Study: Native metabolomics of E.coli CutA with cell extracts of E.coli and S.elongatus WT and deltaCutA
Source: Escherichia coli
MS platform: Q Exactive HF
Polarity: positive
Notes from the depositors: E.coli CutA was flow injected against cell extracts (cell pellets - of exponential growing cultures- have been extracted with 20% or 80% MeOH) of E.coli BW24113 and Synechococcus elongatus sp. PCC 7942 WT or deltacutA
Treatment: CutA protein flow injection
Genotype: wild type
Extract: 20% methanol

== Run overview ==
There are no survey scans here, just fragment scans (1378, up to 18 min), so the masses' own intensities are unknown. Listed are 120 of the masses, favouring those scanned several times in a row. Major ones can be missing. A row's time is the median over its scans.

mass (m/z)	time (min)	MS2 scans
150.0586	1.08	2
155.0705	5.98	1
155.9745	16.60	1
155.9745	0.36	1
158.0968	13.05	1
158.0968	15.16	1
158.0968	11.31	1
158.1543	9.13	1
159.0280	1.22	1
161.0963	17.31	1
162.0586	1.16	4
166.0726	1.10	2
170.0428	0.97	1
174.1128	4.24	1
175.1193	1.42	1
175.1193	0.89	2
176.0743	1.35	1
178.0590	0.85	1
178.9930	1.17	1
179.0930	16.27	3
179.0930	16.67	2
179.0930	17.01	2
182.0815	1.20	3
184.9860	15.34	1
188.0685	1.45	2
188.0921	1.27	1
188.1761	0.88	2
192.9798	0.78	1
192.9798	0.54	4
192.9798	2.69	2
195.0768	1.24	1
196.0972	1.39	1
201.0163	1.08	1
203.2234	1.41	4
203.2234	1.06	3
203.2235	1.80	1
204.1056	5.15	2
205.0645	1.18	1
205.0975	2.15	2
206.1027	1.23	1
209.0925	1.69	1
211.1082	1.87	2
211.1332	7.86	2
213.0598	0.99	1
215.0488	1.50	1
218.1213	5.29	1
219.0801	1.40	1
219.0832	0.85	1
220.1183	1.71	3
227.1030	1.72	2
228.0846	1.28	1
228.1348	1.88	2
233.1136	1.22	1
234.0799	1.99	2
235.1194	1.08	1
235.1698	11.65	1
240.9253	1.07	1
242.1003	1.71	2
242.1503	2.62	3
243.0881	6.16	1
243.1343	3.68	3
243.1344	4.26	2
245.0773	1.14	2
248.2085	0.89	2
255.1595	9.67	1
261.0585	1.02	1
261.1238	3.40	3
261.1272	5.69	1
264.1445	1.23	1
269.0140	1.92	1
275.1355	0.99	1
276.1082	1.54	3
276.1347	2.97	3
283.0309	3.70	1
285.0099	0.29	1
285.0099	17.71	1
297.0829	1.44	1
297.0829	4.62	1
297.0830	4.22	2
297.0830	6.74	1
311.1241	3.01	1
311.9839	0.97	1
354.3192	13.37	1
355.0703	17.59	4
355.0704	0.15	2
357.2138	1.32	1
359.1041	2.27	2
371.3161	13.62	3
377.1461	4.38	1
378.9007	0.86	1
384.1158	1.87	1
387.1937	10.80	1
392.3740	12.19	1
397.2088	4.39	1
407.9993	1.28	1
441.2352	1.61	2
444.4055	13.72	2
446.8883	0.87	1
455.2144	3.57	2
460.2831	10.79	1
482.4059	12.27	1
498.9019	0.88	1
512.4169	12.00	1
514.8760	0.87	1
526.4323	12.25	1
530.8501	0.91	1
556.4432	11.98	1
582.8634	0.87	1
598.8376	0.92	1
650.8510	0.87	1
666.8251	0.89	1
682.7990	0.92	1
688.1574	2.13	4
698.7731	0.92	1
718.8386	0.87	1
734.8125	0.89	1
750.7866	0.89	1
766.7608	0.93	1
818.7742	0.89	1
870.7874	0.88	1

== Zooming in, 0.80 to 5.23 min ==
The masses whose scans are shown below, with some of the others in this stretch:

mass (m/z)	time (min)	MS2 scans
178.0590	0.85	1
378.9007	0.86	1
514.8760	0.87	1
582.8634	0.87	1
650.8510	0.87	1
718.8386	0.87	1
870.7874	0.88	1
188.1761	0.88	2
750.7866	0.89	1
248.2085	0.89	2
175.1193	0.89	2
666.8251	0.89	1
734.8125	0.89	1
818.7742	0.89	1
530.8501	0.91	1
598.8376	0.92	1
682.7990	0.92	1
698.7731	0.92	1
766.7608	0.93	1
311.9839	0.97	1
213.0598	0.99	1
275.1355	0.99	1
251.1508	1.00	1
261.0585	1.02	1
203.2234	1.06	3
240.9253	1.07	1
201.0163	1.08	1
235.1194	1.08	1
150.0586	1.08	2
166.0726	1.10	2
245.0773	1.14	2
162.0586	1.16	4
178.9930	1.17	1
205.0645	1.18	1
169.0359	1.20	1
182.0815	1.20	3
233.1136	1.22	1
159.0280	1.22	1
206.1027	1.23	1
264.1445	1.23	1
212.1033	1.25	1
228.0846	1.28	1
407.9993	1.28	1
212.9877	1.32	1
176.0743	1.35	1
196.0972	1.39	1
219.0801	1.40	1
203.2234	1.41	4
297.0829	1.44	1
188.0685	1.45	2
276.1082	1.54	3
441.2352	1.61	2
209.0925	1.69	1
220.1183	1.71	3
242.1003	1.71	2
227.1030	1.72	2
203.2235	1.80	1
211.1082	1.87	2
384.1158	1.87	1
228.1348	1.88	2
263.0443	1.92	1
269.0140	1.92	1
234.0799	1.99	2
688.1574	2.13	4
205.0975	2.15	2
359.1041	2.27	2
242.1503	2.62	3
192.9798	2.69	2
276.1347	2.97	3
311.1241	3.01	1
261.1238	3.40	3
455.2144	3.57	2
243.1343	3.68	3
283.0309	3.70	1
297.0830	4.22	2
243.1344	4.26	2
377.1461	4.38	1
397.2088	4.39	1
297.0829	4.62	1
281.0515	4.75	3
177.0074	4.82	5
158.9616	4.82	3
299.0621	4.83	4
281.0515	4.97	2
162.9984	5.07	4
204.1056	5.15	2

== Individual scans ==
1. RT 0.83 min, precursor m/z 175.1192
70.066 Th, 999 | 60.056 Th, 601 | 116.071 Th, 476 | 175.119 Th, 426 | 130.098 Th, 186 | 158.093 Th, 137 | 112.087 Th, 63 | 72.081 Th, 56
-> [M+H]+ of Arginine (C6H14N4O2); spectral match. N=C(N)NCCCC(N)C(=O)O.
Assigned peaks: 70.066 = C4H8N+; 72.081 = C4H10N+; 112.087 = C5H10N3+; 116.071 = C5H10NO2+ from *CCCC(N)C(=O)O; 130.098 = C5H12N3O+; 158.093 = C6H12N3O2+; 175.119 = C6H15N4O2+ precursor

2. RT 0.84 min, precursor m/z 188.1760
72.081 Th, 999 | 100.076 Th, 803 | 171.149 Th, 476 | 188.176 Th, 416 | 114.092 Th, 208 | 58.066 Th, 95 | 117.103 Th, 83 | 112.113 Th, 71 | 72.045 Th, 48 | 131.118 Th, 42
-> Putatively N1-Acetylspermidine (C9H21N3O, [M+H]+): NCCCCNCCCNC(C)=O.
Assigned peaks: 58.066 = C3H8N+; 72.045 = C3H6NO+; 72.081 = C4H10N+ from *CCCCN; 100.076 = C5H10NO+ from *CCCNC(C)=O; 112.113 = C7H14N+; 114.092 = C6H12NO+; 117.103 = C5H13N2O+ from *NCCCNC(C)=O; 131.118 = C6H15N2O+ from *CNCCCNC(C)=O; 171.149 = C9H19N2O+; 188.176 = C9H22N3O+ precursor

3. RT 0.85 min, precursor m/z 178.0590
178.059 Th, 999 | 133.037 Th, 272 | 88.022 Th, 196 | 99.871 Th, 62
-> C6H9N3NaO2+; most likely C6H9N3O2 as [M+Na]+. No structure assigned.
Assigned peaks: 133.037 = C5H6N2NaO+; 178.059 = C6H9N3NaO2+ precursor
Chance of each structure for C6H9N3O2 [M+Na]+: histidine, NC(Cc1c[nH]cn1)C(=O)O 0.38; none of these 0.62

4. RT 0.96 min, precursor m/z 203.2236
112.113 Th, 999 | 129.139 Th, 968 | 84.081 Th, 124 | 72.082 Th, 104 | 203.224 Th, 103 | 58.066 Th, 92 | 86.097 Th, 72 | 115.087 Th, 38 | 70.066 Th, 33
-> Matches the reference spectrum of Spermine. Formula C10H26N4, ion [M+H]+, structure NCCCNCCCCNCCCN.
Assigned peaks: 58.066 = C3H8N+; 70.066 = C4H8N+; 72.082 = C4H10N+; 84.081 = C5H10N+; 129.139 = C7H17N2+ from *CCCCNCCCN; 203.224 = C10H27N4+ precursor

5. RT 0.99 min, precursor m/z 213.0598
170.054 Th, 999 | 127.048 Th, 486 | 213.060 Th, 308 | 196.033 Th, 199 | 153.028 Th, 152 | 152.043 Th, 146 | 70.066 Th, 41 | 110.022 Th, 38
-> C5H10N4NaO4+; most likely C5H10N4O4 as [M+Na]+. No structure assigned. Class: Carboxylic acids and derivatives.
Assigned peaks: 70.066 = C4H8N+; 127.048 = C3H8N2NaO2+; 152.043 = C4H7N3NaO2+; 153.028 = C4H6N2NaO3+; 170.054 = C4H9N3NaO3+; 196.033 = C5H7N3NaO4+; 213.060 = C5H10N4NaO4+ precursor
Chance of each structure for C5H10N4O4 [M+Na]+: 2,3-bis(carbamoylamino)propanoic acid, NC(=O)NCC(NC(N)=O)C(=O)O (in silico) 0.15; NC(=O)N(CC(N)C(=O)O)C(N)=O (in silico) 0.07; none of these 0.78

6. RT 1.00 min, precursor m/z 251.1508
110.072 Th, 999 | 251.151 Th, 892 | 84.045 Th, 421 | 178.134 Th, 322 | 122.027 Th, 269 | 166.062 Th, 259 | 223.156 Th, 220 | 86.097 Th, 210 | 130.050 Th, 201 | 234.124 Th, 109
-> Best ion formula, uncertain: C12H19N4O2+.
Assigned peaks: 84.045 = C4H6NO+; 86.097 = C5H12N+; 110.072 = C5H8N3+; 166.062 = C7H8N3O2+; 178.134 = C10H16N3+; 223.156 = C11H19N4O+; 234.124 = C12H16N3O2+; 251.151 = C12H19N4O2+ precursor

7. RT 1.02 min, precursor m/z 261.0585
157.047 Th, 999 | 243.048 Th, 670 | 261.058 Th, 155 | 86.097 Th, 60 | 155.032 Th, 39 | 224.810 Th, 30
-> C8H14NaO8+; most likely C8H14O8 as [M+Na]+. No structure assigned.
Assigned peaks: 157.047 = C5H10NaO4+; 243.048 = C8H12NaO7+; 261.058 = C8H14NaO8+ precursor
Chance of each structure for C8H14O8 [M+Na]+: 3-Deoxy-manno-oct-2-ulosonic acid, O=C(O)C1(O)CC(O)C(O)C(C(O)CO)O1 0.29; O=C(O)C1(O)CC(O)C(C(O)C(O)CO)O1 0.04; CC(O)C(O)C(O)C(O)C(O)C(=O)C(=O)O (in silico) 0.03; none of these 0.64

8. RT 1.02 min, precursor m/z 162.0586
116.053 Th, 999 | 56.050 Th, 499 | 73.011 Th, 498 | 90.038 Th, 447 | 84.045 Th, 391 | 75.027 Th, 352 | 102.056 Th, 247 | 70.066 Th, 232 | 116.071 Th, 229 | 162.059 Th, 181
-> Composition C6H12NO2S+; not identified further.
Assigned peaks: 56.050 = C3H6N+; 70.066 = C4H8N+; 73.011 = C3H5S+; 75.027 = C3H7S+; 84.045 = C4H6NO+; 90.038 = C3H8NS+; 102.056 = C4H8NO2+; 116.053 = C5H10NS+; 116.071 = C5H10NO2+; 162.059 = C6H12NO2S+ precursor

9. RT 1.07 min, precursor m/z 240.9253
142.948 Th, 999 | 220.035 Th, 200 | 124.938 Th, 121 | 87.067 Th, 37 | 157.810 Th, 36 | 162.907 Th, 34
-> Likely inorganic or metal-containing ion.

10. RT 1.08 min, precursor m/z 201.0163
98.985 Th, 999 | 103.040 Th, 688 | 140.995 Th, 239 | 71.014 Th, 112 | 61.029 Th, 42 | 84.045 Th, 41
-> C4H10O7P+; most likely C4H9O7P as [M+H]+. No structure assigned.
Assigned peaks: 61.029 = C2H5O2+; 71.014 = C3H3O2+; 98.985 = H4O4P+; 103.040 = C4H7O3+; 140.995 = C2H6O5P+
Chance of each structure for C4H9O7P [M+H]+: COC(=O)C(O)COP(=O)(O)O (in silico) 0.20; Erythrose 4-phosphate, O=CC(O)C(O)COP(=O)(O)O 0.08; none of these 0.72

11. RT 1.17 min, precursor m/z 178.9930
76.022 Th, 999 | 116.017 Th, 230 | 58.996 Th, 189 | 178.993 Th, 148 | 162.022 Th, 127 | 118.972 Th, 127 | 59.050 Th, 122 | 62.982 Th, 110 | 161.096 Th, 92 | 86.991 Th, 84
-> Mass differences fit C2H4O2 to 118.972.

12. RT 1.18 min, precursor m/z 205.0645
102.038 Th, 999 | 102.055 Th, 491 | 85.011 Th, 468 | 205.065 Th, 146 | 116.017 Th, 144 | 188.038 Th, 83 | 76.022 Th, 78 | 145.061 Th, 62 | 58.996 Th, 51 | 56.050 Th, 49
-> Level 3: related to the [M+H]+ ion of Cys-gly, NC(CS)C(=O)NCC(=O)O, with +C2H2 (+26.0157 Da). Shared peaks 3, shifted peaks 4. That gives C7H12N2O3S ([M+H]+). Treat the relationship as a lead only.
Assigned peaks: 58.996 = C2H3S+; 76.022 = C2H6NS+; 85.011 = C4H5S+; 102.038 = C4H8NS+; 102.055 = C4H8NO2+; 116.017 = C4H6NOS+; 188.038 = C7H10NO3S+; 205.065 = C7H13N2O3S+ precursor

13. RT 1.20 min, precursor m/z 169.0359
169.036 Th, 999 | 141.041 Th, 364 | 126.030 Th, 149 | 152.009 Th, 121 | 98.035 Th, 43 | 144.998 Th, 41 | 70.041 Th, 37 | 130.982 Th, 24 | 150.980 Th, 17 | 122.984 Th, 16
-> [M+H]+, C5H4N4O3, [nH]1c(=O)[nH]c(=O)c2[nH]c(=O)[nH]c12, Uric acid [level 2].
Assigned peaks: 98.035 = C3H4N3O+; 126.030 = C4H4N3O2+; 141.041 = C4H5N4O2+; 169.036 = C5H5N4O3+ precursor

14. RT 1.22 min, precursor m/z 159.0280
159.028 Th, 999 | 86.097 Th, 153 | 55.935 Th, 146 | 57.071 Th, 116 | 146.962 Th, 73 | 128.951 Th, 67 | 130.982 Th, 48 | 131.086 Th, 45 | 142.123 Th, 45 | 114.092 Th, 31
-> Composition C5H4N4NaO+; not identified further. Another ion of the same compound would help confirm this.

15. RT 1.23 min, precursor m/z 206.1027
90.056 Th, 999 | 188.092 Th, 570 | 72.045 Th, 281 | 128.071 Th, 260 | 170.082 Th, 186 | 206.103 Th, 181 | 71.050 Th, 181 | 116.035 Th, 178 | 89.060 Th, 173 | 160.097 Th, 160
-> C8H16NO5+; most likely C8H15NO5 as [M+H]+. No structure assigned.
Assigned peaks: 71.050 = C4H7O+; 72.045 = C3H6NO+; 89.060 = C4H9O2+; 90.056 = C3H8NO2+; 116.035 = C4H6NO3+; 128.071 = C6H10NO2+; 160.097 = C7H14NO3+; 170.082 = C8H12NO3+; 188.092 = C8H14NO4+; 206.103 = C8H16NO5+ precursor
Chance of each structure for C8H15NO5 [M+H]+: 3-[(2,3-dihydroxy-3-methylbutanoyl)amino]propanoic acid, CC(C)(O)C(O)C(=O)NCCC(=O)O 0.12; 3-[(2,4-dihydroxy-3-methylbutanoyl)amino]propanoic acid, CC(CO)C(O)C(=O)NCCC(=O)O 0.05; none of these 0.83

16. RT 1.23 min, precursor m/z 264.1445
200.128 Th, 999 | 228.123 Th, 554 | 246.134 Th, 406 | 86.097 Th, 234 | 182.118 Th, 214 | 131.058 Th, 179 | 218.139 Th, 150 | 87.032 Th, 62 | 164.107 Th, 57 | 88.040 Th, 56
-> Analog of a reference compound (CC(C)CC(NC(C=O)C(O)C(O)C(O)CO)C(=O)O); mass difference -30.0106, -CH2O. (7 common, 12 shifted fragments) Ion C11H22NO6+, neutral C11H21NO6. The scaffold is a hypothesis.
Assigned peaks: 86.097 = C5H12N+; 88.040 = C3H6NO2+; 164.107 = C10H14NO+; 182.118 = C10H16NO2+; 200.128 = C10H18NO3+; 218.139 = C10H20NO4+; 228.123 = C11H18NO4+; 246.134 = C11H20NO5+

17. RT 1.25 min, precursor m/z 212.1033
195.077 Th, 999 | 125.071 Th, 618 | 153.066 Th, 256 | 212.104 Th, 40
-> C9H14N3O3+; most likely C9H13N3O3 as [M+H]+. No structure assigned.
Assigned peaks: 125.071 = C6H9N2O+; 153.066 = C7H9N2O2+; 195.077 = C9H11N2O3+; 212.104 = C9H14N3O3+ precursor
Chance of each structure for C9H13N3O3 [M+H]+: NC(=O)CC1NC(=O)C2CCCN2C1=O (in silico) 0.12; none of these 0.88

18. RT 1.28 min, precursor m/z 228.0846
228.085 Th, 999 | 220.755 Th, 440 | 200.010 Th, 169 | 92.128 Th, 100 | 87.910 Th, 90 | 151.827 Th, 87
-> Elutes with scan 15, and together they fit one molecule, C8H15NO5, as [M+H]+ there and [M+Na]+ here. That would make the ion C8H15NNaO5+.

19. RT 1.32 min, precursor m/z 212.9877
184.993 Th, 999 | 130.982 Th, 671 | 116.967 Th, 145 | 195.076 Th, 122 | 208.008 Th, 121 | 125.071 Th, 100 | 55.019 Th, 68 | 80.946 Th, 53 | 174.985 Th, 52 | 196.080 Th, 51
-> Mass differences fit CO to 184.993.

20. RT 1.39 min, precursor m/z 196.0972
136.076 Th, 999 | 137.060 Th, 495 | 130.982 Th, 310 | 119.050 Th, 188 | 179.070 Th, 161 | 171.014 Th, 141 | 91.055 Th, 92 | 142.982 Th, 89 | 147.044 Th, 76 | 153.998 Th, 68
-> [M+H]+ of C10H13NO3; best candidate, uncertain: Tyrosine methyl ester, COC(=O)C(N)Cc1ccc(O)cc1. Class: Carboxylic acids and derivatives.
Assigned peaks: 91.055 = C7H7+; 119.050 = C8H7O+; 136.076 = C8H10NO+; 137.060 = C8H9O2+; 147.044 = C9H7O2+; 179.070 = C10H11O3+
Chance of each structure for C10H13NO3 [M+H]+: Tyrosine methyl ester, COC(=O)C(N)Cc1ccc(O)cc1 0.55; methyl 2-amino-3-(2-hydroxyphenyl)propanoate, COC(=O)C(N)Cc1ccccc1O 0.03; none of these 0.42

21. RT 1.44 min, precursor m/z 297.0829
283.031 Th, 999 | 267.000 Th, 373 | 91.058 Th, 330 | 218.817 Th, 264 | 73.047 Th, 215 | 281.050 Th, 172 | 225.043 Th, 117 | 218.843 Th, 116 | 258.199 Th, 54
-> Reads as iron adduct ion (FeC10H25O4S+).

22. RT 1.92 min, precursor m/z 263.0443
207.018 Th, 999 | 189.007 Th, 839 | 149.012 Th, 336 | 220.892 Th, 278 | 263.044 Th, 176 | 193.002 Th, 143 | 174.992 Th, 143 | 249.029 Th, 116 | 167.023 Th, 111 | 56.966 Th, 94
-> Likely metal adduct ion.

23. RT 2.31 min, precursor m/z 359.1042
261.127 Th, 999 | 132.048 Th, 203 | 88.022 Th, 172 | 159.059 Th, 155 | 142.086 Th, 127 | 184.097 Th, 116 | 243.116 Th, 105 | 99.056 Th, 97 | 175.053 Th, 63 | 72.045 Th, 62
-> Likely Phosphopantetheine, CC(C)(COP(=O)(O)O)C(O)C(=O)NCCC(=O)NCCS (C11H23N2O7PS, [M+H]+).
Assigned peaks: 72.045 = C3H6NO+; 88.022 = C3H6NS+; 99.056 = C4H7N2O+; 132.048 = C5H10NOS+ from *CCC(=O)NCCS; 142.086 = C7H12NO2+; 159.059 = C6H11N2OS+; 184.097 = C9H14NO3+; 261.127 = C11H21N2O3S+ from *CC(C)(C)C(O)C(=O)NCCC(=O)NCCS
Chance of each structure for C11H23N2O7PS [M+H]+: Phosphopantetheine, CC(C)(COP(=O)(O)O)C(O)C(=O)NCCC(=O)NCCS 0.79; none of these 0.21

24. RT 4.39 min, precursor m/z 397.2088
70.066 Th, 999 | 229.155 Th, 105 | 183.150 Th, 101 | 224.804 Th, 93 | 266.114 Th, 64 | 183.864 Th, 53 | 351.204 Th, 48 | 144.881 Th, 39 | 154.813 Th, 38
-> C18H29N4O6+; most likely C18H28N4O6 as [M+H]+. No structure assigned. Class: Polypeptides.
Assigned peaks: 70.066 = C4H8N+; 183.150 = C10H19N2O+; 229.155 = C11H21N2O3+; 266.114 = C12H16N3O4+; 351.204 = C17H27N4O4+
Chance of each structure for C18H28N4O6 [M+H]+: CCC(C)C(NC(=O)C1CCCN1C(=O)CNC(=O)C1CCC(=O)N1)C(=O)O (in silico) 0.11; CC(C)CC(NC(=O)C1CCCN1C(=O)CNC(=O)C1CCC(=O)N1)C(=O)O (in silico) 0.03; none of these 0.86

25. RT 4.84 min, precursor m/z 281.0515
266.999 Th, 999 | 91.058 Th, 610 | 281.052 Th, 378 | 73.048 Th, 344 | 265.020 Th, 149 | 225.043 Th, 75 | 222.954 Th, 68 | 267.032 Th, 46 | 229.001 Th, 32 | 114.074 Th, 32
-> Likely siloxane background ion.

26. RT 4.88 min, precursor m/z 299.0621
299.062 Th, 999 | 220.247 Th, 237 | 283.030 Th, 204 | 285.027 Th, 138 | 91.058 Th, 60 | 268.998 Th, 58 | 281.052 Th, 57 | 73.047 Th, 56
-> Likely metal adduct ion.

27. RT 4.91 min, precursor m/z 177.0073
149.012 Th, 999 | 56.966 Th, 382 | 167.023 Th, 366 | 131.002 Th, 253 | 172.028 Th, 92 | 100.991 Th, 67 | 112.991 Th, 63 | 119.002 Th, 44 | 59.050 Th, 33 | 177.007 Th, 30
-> Reads as calcium adduct ion (CaC4H9O5+).

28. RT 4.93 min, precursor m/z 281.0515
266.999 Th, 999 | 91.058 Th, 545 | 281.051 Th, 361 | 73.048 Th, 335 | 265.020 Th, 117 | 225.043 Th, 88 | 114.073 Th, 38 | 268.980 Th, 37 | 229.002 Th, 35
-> Likely siloxane background ion.

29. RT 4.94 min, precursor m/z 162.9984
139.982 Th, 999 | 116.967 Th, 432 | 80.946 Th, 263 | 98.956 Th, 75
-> Likely inorganic or metal-containing ion.

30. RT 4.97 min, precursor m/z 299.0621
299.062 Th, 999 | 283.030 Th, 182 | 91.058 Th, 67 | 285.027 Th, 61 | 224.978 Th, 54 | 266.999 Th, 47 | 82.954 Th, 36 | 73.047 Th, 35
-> Likely metal adduct ion.

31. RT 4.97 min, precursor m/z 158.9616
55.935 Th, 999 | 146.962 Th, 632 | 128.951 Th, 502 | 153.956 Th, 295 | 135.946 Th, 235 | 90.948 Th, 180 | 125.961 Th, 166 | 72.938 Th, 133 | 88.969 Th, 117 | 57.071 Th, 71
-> Likely salt cluster ion.

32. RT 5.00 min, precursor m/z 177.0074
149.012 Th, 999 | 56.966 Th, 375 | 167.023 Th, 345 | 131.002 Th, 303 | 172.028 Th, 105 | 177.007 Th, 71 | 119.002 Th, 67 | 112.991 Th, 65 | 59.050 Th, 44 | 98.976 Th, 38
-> Reads as calcium adduct ion (CaC4H9O5+).

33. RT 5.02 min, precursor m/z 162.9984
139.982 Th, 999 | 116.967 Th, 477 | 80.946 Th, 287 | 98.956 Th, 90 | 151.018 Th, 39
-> Likely inorganic or metal-containing ion.

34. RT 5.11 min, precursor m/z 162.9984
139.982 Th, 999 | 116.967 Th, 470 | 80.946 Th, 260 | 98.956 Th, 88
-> Likely inorganic or metal-containing ion.

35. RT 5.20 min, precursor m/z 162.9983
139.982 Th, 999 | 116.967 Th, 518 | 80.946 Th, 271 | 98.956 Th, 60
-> Likely inorganic or metal-containing ion.

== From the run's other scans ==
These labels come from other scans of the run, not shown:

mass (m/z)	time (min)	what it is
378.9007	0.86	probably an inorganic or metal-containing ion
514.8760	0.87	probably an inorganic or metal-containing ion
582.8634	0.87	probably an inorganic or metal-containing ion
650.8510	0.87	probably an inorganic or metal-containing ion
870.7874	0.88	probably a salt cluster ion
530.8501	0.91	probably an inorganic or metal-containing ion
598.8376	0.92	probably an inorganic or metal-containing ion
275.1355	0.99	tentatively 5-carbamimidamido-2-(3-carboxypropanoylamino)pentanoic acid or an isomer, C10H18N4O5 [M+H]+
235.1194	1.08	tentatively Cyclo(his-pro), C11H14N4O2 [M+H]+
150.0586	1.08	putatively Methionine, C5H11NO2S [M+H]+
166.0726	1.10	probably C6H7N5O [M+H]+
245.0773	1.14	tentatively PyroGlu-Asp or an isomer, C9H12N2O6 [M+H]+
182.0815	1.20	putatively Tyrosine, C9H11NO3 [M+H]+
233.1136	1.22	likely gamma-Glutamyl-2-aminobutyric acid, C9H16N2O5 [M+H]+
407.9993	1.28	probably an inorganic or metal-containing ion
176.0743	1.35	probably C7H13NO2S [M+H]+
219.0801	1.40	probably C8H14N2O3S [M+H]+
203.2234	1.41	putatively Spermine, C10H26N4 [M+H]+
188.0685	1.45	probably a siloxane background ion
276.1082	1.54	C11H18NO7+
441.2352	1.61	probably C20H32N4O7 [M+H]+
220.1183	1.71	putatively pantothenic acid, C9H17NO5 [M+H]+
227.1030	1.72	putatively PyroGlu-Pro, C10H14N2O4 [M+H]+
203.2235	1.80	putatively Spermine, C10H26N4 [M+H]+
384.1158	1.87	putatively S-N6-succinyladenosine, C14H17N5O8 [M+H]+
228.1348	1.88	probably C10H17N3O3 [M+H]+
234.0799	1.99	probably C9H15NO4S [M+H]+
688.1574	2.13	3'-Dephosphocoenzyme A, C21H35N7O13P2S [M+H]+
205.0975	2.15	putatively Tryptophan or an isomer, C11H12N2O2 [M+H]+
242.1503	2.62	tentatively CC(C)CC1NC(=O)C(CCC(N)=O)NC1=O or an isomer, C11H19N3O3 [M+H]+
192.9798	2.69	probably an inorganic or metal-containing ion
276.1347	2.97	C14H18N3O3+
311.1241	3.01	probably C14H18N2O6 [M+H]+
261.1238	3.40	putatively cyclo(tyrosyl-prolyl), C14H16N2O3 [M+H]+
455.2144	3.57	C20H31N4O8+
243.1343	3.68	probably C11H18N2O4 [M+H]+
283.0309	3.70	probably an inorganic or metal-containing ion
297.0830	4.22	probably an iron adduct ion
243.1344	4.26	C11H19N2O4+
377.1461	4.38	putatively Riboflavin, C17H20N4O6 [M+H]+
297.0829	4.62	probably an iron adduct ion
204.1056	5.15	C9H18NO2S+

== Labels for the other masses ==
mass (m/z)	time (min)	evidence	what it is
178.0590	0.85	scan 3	probably C6H9N3O2 [M+Na]+
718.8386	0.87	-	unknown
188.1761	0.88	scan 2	putatively N1-Acetylspermidine, C9H21N3O [M+H]+
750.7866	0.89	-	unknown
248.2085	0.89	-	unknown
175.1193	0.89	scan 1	putatively Arginine, C6H14N4O2 [M+H]+
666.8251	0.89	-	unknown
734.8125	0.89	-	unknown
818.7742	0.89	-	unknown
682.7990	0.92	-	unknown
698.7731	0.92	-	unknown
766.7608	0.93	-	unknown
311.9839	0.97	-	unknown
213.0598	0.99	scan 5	probably C5H10N4O4 [M+Na]+
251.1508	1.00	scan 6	tentatively C12H19N4O2+
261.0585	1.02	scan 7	probably C8H14O8 [M+Na]+
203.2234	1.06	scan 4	putatively Spermine, C10H26N4 [M+H]+
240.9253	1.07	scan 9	probably an inorganic or metal-containing ion
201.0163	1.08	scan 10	probably C4H9O7P [M+H]+
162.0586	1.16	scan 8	C6H12NO2S+
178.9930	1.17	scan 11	unknown
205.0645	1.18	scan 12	probably C7H12N2O3S [M+H]+
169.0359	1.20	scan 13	putatively Uric acid, C5H4N4O3 [M+H]+
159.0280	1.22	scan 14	probably C5H4N4NaO+
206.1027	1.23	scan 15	probably C8H15NO5 [M+H]+
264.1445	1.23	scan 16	C11H22NO6+
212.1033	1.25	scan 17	probably C9H13N3O3 [M+H]+
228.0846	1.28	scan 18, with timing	probably [M+Na]+ of the molecule that gives 206.1027 (C8H15NO5)
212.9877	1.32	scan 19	unknown
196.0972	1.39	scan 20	tentatively Tyrosine methyl ester, C10H13NO3 [M+H]+
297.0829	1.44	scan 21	probably an iron adduct ion
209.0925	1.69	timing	probably [M+H-H2O]+ of the molecule that gives 227.1030 (putatively PyroGlu-Pro)
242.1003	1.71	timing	probably [M+Na]+ of the molecule that gives 220.1183 (putatively pantothenic acid)
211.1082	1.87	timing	probably [M+H-NH3]+ of the molecule that gives 228.1348 (C10H17N3O3)
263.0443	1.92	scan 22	probably a metal adduct ion
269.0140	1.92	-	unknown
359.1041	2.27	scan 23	likely Phosphopantetheine, C11H23N2O7PS [M+H]+
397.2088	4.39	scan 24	probably C18H28N4O6 [M+H]+
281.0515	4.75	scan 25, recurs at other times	probably a siloxane background ion (perhaps background, or a peak's tail)
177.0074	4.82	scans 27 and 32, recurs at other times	probably a calcium adduct ion (perhaps background, or a peak's tail)
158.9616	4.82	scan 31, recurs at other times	probably a salt cluster ion (perhaps background, or a peak's tail)
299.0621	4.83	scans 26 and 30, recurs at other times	probably a metal adduct ion (perhaps background, or a peak's tail)
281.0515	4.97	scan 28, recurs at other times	probably a siloxane background ion (perhaps background, or a peak's tail)
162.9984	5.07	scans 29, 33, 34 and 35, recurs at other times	probably an inorganic or metal-containing ion (perhaps background, or a peak's tail)

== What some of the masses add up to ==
- At 1.23 min, 2 masses probably come from one molecule, C8H15NO5: 206.1027 [M+H]+ and 228.0846 [M+Na]+.
- At 1.71 min, 2 masses probably come from one molecule, putatively pantothenic acid (C9H17NO5): 220.1183 [M+H]+ and 242.1003 [M+Na]+.
- At 1.72 min, 2 masses probably come from one molecule, putatively PyroGlu-Pro (C10H14N2O4): 227.1030 [M+H]+ and 209.0925 [M+H-H2O]+.
- At 1.88 min, 2 masses probably come from one molecule, C10H17N3O3: 228.1348 [M+H]+ and 211.1082 [M+H-NH3]+.